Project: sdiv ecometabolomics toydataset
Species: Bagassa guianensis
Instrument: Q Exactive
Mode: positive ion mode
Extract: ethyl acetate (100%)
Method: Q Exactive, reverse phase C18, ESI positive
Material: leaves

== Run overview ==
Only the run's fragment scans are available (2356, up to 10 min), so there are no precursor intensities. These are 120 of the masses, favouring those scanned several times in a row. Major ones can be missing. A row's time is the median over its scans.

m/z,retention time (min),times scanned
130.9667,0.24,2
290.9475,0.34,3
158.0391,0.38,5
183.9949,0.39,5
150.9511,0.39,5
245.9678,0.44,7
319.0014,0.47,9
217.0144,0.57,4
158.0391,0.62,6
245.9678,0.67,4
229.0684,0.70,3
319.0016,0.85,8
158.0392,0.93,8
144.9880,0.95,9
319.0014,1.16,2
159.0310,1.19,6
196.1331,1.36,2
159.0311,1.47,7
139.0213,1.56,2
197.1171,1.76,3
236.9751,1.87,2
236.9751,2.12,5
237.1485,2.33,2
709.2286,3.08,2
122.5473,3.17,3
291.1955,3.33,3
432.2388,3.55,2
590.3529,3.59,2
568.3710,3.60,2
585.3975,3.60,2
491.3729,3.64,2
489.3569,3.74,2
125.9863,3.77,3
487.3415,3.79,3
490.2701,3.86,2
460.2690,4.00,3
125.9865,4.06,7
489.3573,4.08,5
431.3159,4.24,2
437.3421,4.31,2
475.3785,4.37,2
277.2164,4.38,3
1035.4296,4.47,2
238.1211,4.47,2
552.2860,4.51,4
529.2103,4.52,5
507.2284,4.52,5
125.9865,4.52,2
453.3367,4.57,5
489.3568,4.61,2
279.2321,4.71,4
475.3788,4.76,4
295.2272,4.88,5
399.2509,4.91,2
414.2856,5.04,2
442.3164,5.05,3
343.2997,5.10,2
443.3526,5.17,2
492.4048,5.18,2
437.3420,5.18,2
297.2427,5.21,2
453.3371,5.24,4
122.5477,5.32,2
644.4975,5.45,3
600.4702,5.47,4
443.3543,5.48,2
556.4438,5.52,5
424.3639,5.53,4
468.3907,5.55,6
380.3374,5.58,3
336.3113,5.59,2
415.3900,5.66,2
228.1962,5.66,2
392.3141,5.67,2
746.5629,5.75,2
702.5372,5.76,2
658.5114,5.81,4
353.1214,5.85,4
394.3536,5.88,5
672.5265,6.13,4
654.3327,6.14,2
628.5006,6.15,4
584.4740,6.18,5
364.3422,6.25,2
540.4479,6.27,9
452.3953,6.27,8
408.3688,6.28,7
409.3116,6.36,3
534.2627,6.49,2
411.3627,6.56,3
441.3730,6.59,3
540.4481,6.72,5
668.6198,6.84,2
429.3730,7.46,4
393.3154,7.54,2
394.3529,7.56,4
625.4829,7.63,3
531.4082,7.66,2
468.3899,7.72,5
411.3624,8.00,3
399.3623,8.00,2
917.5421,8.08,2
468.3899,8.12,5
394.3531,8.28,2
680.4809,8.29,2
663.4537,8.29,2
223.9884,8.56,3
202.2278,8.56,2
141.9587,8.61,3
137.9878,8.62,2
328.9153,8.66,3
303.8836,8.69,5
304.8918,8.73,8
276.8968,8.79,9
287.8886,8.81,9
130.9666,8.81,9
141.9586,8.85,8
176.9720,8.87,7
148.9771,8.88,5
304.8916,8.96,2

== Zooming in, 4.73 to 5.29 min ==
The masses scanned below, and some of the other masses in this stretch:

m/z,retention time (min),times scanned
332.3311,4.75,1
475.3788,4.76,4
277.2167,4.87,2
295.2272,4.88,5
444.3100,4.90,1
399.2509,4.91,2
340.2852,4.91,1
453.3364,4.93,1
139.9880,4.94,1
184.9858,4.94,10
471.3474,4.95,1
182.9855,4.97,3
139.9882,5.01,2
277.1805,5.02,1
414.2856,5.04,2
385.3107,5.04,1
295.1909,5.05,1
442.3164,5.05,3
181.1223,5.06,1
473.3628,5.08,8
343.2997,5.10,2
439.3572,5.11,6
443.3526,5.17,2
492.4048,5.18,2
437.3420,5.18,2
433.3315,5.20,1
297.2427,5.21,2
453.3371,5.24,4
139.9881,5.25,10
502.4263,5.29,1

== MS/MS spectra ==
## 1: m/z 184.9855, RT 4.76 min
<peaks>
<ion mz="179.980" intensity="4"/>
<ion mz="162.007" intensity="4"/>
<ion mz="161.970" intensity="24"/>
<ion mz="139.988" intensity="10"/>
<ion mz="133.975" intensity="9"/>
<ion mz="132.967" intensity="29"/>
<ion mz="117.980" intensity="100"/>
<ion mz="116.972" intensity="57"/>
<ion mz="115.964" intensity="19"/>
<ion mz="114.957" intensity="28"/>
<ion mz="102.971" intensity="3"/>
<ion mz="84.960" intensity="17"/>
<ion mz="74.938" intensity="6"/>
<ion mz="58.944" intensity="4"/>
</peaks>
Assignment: Likely inorganic or metal-containing ion. Confidence 0.80.

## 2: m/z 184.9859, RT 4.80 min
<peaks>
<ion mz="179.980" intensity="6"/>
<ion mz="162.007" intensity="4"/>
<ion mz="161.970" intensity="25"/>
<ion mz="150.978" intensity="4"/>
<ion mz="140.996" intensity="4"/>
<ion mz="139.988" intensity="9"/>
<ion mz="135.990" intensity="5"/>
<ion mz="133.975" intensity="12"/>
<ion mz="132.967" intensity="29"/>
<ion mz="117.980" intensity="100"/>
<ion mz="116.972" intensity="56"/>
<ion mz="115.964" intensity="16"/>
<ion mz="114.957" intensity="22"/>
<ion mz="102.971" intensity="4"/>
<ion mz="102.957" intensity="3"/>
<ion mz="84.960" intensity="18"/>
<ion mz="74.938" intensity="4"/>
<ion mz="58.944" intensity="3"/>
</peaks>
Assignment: Likely inorganic or metal-containing ion. Confidence 0.80.

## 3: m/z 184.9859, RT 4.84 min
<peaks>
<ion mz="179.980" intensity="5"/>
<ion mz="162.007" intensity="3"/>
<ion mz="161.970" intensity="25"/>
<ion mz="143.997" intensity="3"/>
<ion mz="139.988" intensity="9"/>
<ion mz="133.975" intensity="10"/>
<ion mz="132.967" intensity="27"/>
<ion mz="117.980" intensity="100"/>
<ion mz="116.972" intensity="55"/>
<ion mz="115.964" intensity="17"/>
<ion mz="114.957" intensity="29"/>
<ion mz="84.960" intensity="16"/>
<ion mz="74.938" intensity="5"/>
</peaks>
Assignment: Likely inorganic or metal-containing ion. Confidence 0.80.

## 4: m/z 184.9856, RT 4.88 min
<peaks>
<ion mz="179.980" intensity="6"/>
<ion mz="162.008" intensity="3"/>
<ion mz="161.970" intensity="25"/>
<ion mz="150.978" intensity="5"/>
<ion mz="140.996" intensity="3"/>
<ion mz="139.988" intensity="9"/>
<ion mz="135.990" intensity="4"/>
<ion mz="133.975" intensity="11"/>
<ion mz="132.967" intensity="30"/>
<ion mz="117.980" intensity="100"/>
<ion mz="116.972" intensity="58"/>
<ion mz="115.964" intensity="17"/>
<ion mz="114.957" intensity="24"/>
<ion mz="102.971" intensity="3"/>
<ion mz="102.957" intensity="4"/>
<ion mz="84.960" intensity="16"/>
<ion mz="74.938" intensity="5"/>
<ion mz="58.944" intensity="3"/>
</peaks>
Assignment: Likely inorganic or metal-containing ion. Confidence 0.80.

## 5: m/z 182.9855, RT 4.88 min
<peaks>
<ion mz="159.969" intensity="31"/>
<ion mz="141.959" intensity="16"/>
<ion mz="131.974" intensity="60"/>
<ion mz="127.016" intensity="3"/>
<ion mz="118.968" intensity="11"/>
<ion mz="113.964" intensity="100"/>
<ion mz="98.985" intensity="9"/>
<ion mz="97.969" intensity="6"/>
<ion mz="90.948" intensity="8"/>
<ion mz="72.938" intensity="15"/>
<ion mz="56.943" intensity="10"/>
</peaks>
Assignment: Likely inorganic or metal-containing ion. Confidence 0.80.

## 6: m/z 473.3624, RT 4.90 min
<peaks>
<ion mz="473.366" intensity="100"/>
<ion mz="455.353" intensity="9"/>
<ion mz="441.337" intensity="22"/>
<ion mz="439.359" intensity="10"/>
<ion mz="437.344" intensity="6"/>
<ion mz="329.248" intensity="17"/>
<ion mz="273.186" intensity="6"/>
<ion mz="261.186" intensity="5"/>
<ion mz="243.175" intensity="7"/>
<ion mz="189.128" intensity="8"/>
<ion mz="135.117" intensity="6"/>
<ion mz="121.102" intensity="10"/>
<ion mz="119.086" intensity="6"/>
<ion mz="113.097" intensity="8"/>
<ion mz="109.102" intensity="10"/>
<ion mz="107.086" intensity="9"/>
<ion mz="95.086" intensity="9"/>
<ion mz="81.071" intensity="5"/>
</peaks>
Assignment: Ion formula C30H49O4+; adduct and structure open. Confidence 1.00. Class: Prenol lipids.
Peak assignments:
81.071: C6H9+
95.086: C7H11+
107.086: C8H11+
109.102: C8H13+
113.097: C7H13O+
119.086: C9H11+
121.102: C9H13+
135.117: C10H15+
189.128: C13H17O+
243.175: C17H23O+
261.186: C17H25O2+
273.186: C18H25O2+
329.248: C22H33O2+
437.344: C30H45O2+ (2 H2O lost)
441.337: C29H45O3+ (CH4O lost)
455.353: C30H47O3+ (H2O lost)
473.366: C30H49O4+ precursor

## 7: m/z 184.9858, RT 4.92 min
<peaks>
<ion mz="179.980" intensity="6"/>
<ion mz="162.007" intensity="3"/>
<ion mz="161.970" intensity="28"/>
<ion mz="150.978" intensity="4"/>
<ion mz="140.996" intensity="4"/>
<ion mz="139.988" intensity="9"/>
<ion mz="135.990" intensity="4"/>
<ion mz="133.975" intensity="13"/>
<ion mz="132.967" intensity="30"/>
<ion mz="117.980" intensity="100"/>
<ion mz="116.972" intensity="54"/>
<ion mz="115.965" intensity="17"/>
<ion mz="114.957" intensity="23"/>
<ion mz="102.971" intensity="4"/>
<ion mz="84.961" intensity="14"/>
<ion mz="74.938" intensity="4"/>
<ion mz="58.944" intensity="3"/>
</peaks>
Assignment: Likely inorganic or metal-containing ion. Confidence 0.80.

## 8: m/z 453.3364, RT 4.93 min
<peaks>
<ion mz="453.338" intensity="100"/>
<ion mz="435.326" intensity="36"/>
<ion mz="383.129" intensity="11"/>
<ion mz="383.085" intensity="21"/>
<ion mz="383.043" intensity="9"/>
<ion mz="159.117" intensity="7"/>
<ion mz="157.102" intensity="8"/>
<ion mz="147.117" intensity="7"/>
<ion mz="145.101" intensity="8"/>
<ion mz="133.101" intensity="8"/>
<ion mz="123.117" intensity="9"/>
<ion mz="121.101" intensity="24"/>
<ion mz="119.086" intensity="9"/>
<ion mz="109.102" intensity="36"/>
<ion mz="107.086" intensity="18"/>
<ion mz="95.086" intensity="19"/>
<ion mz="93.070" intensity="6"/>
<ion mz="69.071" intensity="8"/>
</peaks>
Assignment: Ion formula C30H45O3+; adduct and structure open. Confidence 0.99.
Peak assignments:
69.071: C5H9+
93.070: C7H9+
95.086: C7H11+
107.086: C8H11+
109.102: C8H13+
119.086: C9H11+
121.101: C9H13+
123.117: C9H15+
133.101: C10H13+
145.101: C11H13+
147.117: C11H15+
157.102: C12H13+
159.117: C12H15+
435.326: C30H43O2+ (H2O lost)
453.338: C30H45O3+ precursor

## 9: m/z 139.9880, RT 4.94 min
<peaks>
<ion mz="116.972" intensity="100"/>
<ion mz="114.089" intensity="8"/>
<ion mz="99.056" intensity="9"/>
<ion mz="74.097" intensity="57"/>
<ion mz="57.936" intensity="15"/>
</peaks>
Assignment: Likely inorganic or metal-containing ion. This scan alone may not settle the call. Confidence 0.78.

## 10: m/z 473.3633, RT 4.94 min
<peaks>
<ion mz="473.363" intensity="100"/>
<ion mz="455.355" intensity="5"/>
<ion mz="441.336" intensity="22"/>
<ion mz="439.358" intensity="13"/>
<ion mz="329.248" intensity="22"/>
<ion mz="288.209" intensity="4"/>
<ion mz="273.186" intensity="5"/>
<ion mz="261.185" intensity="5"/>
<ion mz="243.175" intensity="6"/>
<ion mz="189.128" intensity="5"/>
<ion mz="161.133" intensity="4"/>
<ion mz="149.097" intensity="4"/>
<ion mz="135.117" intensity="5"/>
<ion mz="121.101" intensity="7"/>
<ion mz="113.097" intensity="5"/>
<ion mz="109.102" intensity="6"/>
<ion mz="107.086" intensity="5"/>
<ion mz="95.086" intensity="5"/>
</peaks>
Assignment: Ion formula C30H49O4+; adduct and structure open. Confidence 1.00. Class: Prenol lipids.
Peak assignments:
95.086: C7H11+
107.086: C8H11+
109.102: C8H13+
113.097: C7H13O+
121.101: C9H13+
135.117: C10H15+
149.097: C10H13O+
161.133: C12H17+
189.128: C13H17O+
243.175: C17H23O+
261.185: C17H25O2+
273.186: C18H25O2+
288.209: C19H28O2+•
329.248: C22H33O2+
441.336: C29H45O3+ (CH4O lost)
455.355: C30H47O3+ (H2O lost)
473.363: C30H49O4+ precursor

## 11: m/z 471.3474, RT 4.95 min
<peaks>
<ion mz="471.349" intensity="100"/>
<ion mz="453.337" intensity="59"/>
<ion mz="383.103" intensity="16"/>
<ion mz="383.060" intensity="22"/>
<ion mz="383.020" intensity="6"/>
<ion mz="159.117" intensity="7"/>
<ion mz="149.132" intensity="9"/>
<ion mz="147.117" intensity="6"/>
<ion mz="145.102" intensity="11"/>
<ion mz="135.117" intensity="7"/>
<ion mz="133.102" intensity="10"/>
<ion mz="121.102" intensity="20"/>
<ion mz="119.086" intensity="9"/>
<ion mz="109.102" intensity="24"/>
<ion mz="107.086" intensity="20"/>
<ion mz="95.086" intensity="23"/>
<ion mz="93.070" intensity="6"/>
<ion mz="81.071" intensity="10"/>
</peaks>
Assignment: Ion formula C30H47O4+; adduct and structure open. Confidence 1.00.
Peak assignments:
81.071: C6H9+
93.070: C7H9+
95.086: C7H11+
107.086: C8H11+
109.102: C8H13+
119.086: C9H11+
121.102: C9H13+
133.102: C10H13+
135.117: C10H15+
145.102: C11H13+
147.117: C11H15+
159.117: C12H15+
453.337: C30H45O3+ (H2O lost)
471.349: C30H47O4+ precursor

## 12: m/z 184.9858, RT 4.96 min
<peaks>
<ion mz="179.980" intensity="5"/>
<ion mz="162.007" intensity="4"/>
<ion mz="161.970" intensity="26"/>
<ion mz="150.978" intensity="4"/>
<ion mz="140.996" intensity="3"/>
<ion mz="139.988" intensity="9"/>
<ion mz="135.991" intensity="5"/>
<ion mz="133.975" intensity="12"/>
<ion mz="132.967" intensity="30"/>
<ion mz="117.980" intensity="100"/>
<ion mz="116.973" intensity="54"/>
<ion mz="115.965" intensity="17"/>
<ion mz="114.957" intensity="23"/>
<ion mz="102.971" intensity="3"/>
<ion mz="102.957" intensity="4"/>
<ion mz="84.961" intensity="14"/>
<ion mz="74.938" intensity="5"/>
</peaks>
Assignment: Likely inorganic or metal-containing ion. Confidence 0.80.

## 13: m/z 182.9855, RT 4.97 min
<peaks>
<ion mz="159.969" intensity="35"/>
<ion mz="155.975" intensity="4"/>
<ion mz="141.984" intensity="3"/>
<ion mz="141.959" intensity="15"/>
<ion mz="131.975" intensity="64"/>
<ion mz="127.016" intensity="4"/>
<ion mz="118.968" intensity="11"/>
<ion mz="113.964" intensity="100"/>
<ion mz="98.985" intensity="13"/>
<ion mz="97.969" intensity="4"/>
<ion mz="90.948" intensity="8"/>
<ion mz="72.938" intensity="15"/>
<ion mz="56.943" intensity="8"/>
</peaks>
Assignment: Likely inorganic or metal-containing ion. Confidence 0.80.

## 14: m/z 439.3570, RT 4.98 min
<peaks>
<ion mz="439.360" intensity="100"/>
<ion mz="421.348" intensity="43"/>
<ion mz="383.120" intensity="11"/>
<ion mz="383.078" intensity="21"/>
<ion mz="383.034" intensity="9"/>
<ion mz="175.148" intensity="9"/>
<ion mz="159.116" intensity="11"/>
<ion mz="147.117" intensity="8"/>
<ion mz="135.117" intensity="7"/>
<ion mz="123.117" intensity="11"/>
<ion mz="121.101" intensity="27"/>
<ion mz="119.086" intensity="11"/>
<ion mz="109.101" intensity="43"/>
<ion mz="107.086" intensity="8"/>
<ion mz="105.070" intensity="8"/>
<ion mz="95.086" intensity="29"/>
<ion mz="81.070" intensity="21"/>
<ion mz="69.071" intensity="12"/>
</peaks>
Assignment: Ion formula C30H47O2+; adduct and structure open. Confidence 1.00.
Peak assignments:
69.071: C5H9+
81.070: C6H9+
95.086: C7H11+
105.070: C8H9+
107.086: C8H11+
109.101: C8H13+
119.086: C9H11+
121.101: C9H13+
123.117: C9H15+
135.117: C10H15+
147.117: C11H15+
159.116: C12H15+
175.148: C13H19+
421.348: C30H45O+ (H2O lost)
439.360: C30H47O2+ precursor

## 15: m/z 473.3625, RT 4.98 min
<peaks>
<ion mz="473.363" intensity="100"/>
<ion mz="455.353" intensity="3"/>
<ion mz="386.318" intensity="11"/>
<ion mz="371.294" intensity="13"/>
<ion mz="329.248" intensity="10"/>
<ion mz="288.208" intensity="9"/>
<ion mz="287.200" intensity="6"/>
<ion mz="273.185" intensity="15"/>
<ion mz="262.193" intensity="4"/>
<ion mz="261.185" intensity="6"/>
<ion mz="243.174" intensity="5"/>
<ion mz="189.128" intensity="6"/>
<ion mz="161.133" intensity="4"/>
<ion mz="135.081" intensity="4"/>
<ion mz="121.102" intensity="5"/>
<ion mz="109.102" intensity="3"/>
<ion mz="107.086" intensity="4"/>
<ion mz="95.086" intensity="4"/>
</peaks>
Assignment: Ion formula C30H49O4+; adduct and structure open. Confidence 0.99.
Peak assignments:
95.086: C7H11+
107.086: C8H11+
109.102: C8H13+
121.102: C9H13+
135.081: C9H11O+
161.133: C12H17+
189.128: C13H17O+
261.185: C17H25O2+
262.193: C17H26O2+•
273.185: C18H25O2+
329.248: C22H33O2+
371.294: C25H39O2+
386.318: C26H42O2+•
455.353: C30H47O3+ (H2O lost)
473.363: C30H49O4+ precursor

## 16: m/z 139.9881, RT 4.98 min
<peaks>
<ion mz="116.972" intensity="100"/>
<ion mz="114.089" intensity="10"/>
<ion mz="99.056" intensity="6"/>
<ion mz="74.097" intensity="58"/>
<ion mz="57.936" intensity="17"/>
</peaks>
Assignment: Likely inorganic or metal-containing ion. This scan alone may not settle the call. Confidence 0.78.

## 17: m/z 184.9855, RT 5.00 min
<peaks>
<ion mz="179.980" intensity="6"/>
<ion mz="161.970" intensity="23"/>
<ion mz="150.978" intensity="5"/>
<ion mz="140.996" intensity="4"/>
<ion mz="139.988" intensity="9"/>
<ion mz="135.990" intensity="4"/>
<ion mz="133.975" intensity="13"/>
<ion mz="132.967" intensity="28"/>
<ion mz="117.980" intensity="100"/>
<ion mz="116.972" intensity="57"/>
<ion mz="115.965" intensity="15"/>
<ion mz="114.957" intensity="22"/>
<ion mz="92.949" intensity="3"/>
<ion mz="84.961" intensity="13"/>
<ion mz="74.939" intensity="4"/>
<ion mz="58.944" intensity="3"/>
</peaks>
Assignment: Likely inorganic or metal-containing ion. Confidence 0.80.

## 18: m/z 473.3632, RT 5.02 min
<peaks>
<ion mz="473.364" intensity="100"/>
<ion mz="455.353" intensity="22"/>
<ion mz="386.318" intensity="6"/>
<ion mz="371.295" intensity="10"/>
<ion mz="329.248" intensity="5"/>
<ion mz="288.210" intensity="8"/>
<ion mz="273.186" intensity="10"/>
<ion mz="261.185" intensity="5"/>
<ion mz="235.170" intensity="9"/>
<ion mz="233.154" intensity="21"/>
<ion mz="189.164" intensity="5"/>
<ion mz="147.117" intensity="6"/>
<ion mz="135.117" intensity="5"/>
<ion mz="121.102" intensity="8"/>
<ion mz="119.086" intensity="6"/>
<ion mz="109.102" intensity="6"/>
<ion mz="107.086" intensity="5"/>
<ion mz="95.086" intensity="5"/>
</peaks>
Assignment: Ion formula C30H49O4+; adduct and structure open. Confidence 0.99.
Peak assignments:
95.086: C7H11+
107.086: C8H11+
109.102: C8H13+
119.086: C9H11+
121.102: C9H13+
135.117: C10H15+
147.117: C11H15+
189.164: C14H21+
233.154: C15H21O2+
235.170: C15H23O2+
261.185: C17H25O2+
273.186: C18H25O2+
288.210: C19H28O2+•
329.248: C22H33O2+
371.295: C25H39O2+
455.353: C30H47O3+ (H2O lost)
473.364: C30H49O4+ precursor

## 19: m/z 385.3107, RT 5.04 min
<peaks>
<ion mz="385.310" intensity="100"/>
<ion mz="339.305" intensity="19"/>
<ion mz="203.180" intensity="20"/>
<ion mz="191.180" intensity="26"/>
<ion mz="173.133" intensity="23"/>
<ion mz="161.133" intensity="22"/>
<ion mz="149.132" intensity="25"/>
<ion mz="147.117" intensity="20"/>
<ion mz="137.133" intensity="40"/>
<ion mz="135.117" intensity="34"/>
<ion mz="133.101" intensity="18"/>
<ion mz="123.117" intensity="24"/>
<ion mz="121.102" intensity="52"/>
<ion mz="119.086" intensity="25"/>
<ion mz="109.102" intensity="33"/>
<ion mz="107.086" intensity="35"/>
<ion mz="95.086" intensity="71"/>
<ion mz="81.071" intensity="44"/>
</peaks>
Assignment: Ion formula C26H41O2+; adduct and structure open. Confidence 1.00. Class: Steroids and steroid derivatives.
Peak assignments:
81.071: C6H9+
95.086: C7H11+
107.086: C8H11+
109.102: C8H13+
119.086: C9H11+
121.102: C9H13+
123.117: C9H15+
133.101: C10H13+
135.117: C10H15+
137.133: C10H17+
147.117: C11H15+
149.132: C11H17+
161.133: C12H17+
173.133: C13H17+
191.180: C14H23+
203.180: C15H23+
339.305: C25H39+ (CH2O2 lost)
385.310: C26H41O2+ precursor

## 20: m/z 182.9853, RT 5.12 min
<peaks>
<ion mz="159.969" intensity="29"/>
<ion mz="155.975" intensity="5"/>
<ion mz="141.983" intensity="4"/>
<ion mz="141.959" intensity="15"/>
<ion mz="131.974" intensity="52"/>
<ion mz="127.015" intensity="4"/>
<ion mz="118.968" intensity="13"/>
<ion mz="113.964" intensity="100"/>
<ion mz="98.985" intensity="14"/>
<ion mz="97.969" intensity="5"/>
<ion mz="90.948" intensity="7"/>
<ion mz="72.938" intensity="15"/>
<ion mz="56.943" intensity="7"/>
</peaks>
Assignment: Likely inorganic or metal-containing ion. Confidence 0.80.

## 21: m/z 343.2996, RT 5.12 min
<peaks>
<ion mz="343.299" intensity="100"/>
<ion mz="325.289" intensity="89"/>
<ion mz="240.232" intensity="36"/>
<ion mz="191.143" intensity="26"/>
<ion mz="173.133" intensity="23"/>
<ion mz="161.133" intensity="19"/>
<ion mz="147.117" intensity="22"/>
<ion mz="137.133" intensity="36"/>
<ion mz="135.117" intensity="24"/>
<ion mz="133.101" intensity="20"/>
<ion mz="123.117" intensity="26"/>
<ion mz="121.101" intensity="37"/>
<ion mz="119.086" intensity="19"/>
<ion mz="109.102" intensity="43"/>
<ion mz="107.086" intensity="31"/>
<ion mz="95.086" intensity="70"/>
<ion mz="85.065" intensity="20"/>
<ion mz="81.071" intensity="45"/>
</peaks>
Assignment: Ion formula C24H39O+; adduct and structure open. Confidence 1.00.
Peak assignments:
81.071: C6H9+
85.065: C5H9O+
95.086: C7H11+
107.086: C8H11+
109.102: C8H13+
119.086: C9H11+
121.101: C9H13+
123.117: C9H15+
133.101: C10H13+
135.117: C10H15+
137.133: C10H17+
147.117: C11H15+
161.133: C12H17+
173.133: C13H17+
191.143: C13H19O+
325.289: C24H37+ (H2O lost)
343.299: C24H39O+ precursor

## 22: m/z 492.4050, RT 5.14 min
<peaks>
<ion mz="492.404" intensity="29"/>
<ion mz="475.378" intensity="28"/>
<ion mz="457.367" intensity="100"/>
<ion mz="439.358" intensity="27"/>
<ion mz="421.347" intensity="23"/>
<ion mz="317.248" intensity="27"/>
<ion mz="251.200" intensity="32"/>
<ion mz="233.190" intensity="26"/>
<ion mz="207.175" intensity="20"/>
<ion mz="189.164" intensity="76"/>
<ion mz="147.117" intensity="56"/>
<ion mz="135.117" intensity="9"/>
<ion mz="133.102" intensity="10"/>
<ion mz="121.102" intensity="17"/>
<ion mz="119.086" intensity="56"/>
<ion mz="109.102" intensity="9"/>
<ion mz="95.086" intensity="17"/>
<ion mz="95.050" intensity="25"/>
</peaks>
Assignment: Ion formula C30H54NO4+; adduct and structure open. Confidence 1.00.
Peak assignments:
95.050: C6H7O+
95.086: C7H11+
109.102: C8H13+
119.086: C9H11+
121.102: C9H13+
133.102: C10H13+
135.117: C10H15+
147.117: C11H15+
189.164: C14H21+
207.175: C14H23O+
233.190: C16H25O+
317.248: C21H33O2+
421.347: C30H45O+
439.358: C30H47O2+ (2 H2O + NH3 lost)
457.367: C30H49O3+ (H2O + NH3 lost)
492.404: C30H54NO4+ precursor

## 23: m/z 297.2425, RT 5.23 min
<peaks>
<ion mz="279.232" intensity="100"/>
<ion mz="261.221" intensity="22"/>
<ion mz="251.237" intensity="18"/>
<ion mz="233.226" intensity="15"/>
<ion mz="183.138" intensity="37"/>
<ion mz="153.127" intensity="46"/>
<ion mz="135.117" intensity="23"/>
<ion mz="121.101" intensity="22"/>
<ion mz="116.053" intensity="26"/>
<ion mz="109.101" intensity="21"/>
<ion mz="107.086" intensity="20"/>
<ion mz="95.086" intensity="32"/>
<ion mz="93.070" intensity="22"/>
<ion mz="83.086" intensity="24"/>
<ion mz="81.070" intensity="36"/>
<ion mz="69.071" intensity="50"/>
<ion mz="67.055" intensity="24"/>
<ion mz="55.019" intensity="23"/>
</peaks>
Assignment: Ion formula C18H33O3+; adduct and structure open. Confidence 1.00.
Peak assignments:
55.019: C3H3O+
67.055: C5H7+
69.071: C5H9+
81.070: C6H9+
83.086: C6H11+
93.070: C7H9+
95.086: C7H11+
107.086: C8H11+
109.101: C8H13+
121.101: C9H13+
135.117: C10H15+
153.127: C10H17O+
183.138: C11H19O2+
233.226: C17H29+ (CH2O2 + H2O lost)
251.237: C17H31O+ (CH2O2 lost)

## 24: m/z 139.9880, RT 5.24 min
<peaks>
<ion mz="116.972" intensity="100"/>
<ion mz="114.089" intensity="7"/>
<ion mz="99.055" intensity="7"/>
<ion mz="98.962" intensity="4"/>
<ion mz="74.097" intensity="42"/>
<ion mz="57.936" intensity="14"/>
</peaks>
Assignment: Likely inorganic or metal-containing ion. This scan alone may not settle the call. Confidence 0.78.

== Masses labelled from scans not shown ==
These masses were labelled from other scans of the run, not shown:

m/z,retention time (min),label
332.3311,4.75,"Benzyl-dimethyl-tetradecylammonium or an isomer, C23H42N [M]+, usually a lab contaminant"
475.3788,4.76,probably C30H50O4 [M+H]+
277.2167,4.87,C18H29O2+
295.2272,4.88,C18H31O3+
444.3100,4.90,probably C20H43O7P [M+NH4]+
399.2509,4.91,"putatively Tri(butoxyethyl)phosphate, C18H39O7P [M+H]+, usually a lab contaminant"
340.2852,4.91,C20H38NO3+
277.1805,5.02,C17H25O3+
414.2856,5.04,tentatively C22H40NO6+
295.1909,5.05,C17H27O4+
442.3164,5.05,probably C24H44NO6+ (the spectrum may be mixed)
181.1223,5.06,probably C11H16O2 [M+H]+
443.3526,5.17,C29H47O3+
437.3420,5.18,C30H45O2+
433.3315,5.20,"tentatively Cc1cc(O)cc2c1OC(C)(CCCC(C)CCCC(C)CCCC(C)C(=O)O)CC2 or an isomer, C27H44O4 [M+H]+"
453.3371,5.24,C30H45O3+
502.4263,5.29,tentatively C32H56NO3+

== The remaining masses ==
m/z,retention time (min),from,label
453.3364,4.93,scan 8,C30H45O3+
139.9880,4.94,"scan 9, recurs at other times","probably an inorganic or metal-containing ion (perhaps background, or a peak's tail)"
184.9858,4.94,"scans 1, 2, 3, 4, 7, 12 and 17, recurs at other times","probably an inorganic or metal-containing ion (perhaps background, or a peak's tail)"
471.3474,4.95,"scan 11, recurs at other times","C30H47O4+ (perhaps background, or a peak's tail)"
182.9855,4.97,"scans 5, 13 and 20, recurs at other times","probably an inorganic or metal-containing ion (perhaps background, or a peak's tail)"
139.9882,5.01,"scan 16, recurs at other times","probably an inorganic or metal-containing ion (perhaps background, or a peak's tail)"
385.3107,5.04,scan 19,C26H41O2+
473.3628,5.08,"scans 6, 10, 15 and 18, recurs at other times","C30H49O4+ (perhaps background, or a peak's tail)"
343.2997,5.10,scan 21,C24H39O+
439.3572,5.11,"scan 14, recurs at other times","C30H47O2+ (perhaps background, or a peak's tail)"
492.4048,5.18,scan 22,C30H54NO4+
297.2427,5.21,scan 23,C18H33O3+
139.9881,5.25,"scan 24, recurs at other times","probably an inorganic or metal-containing ion (perhaps background, or a peak's tail)"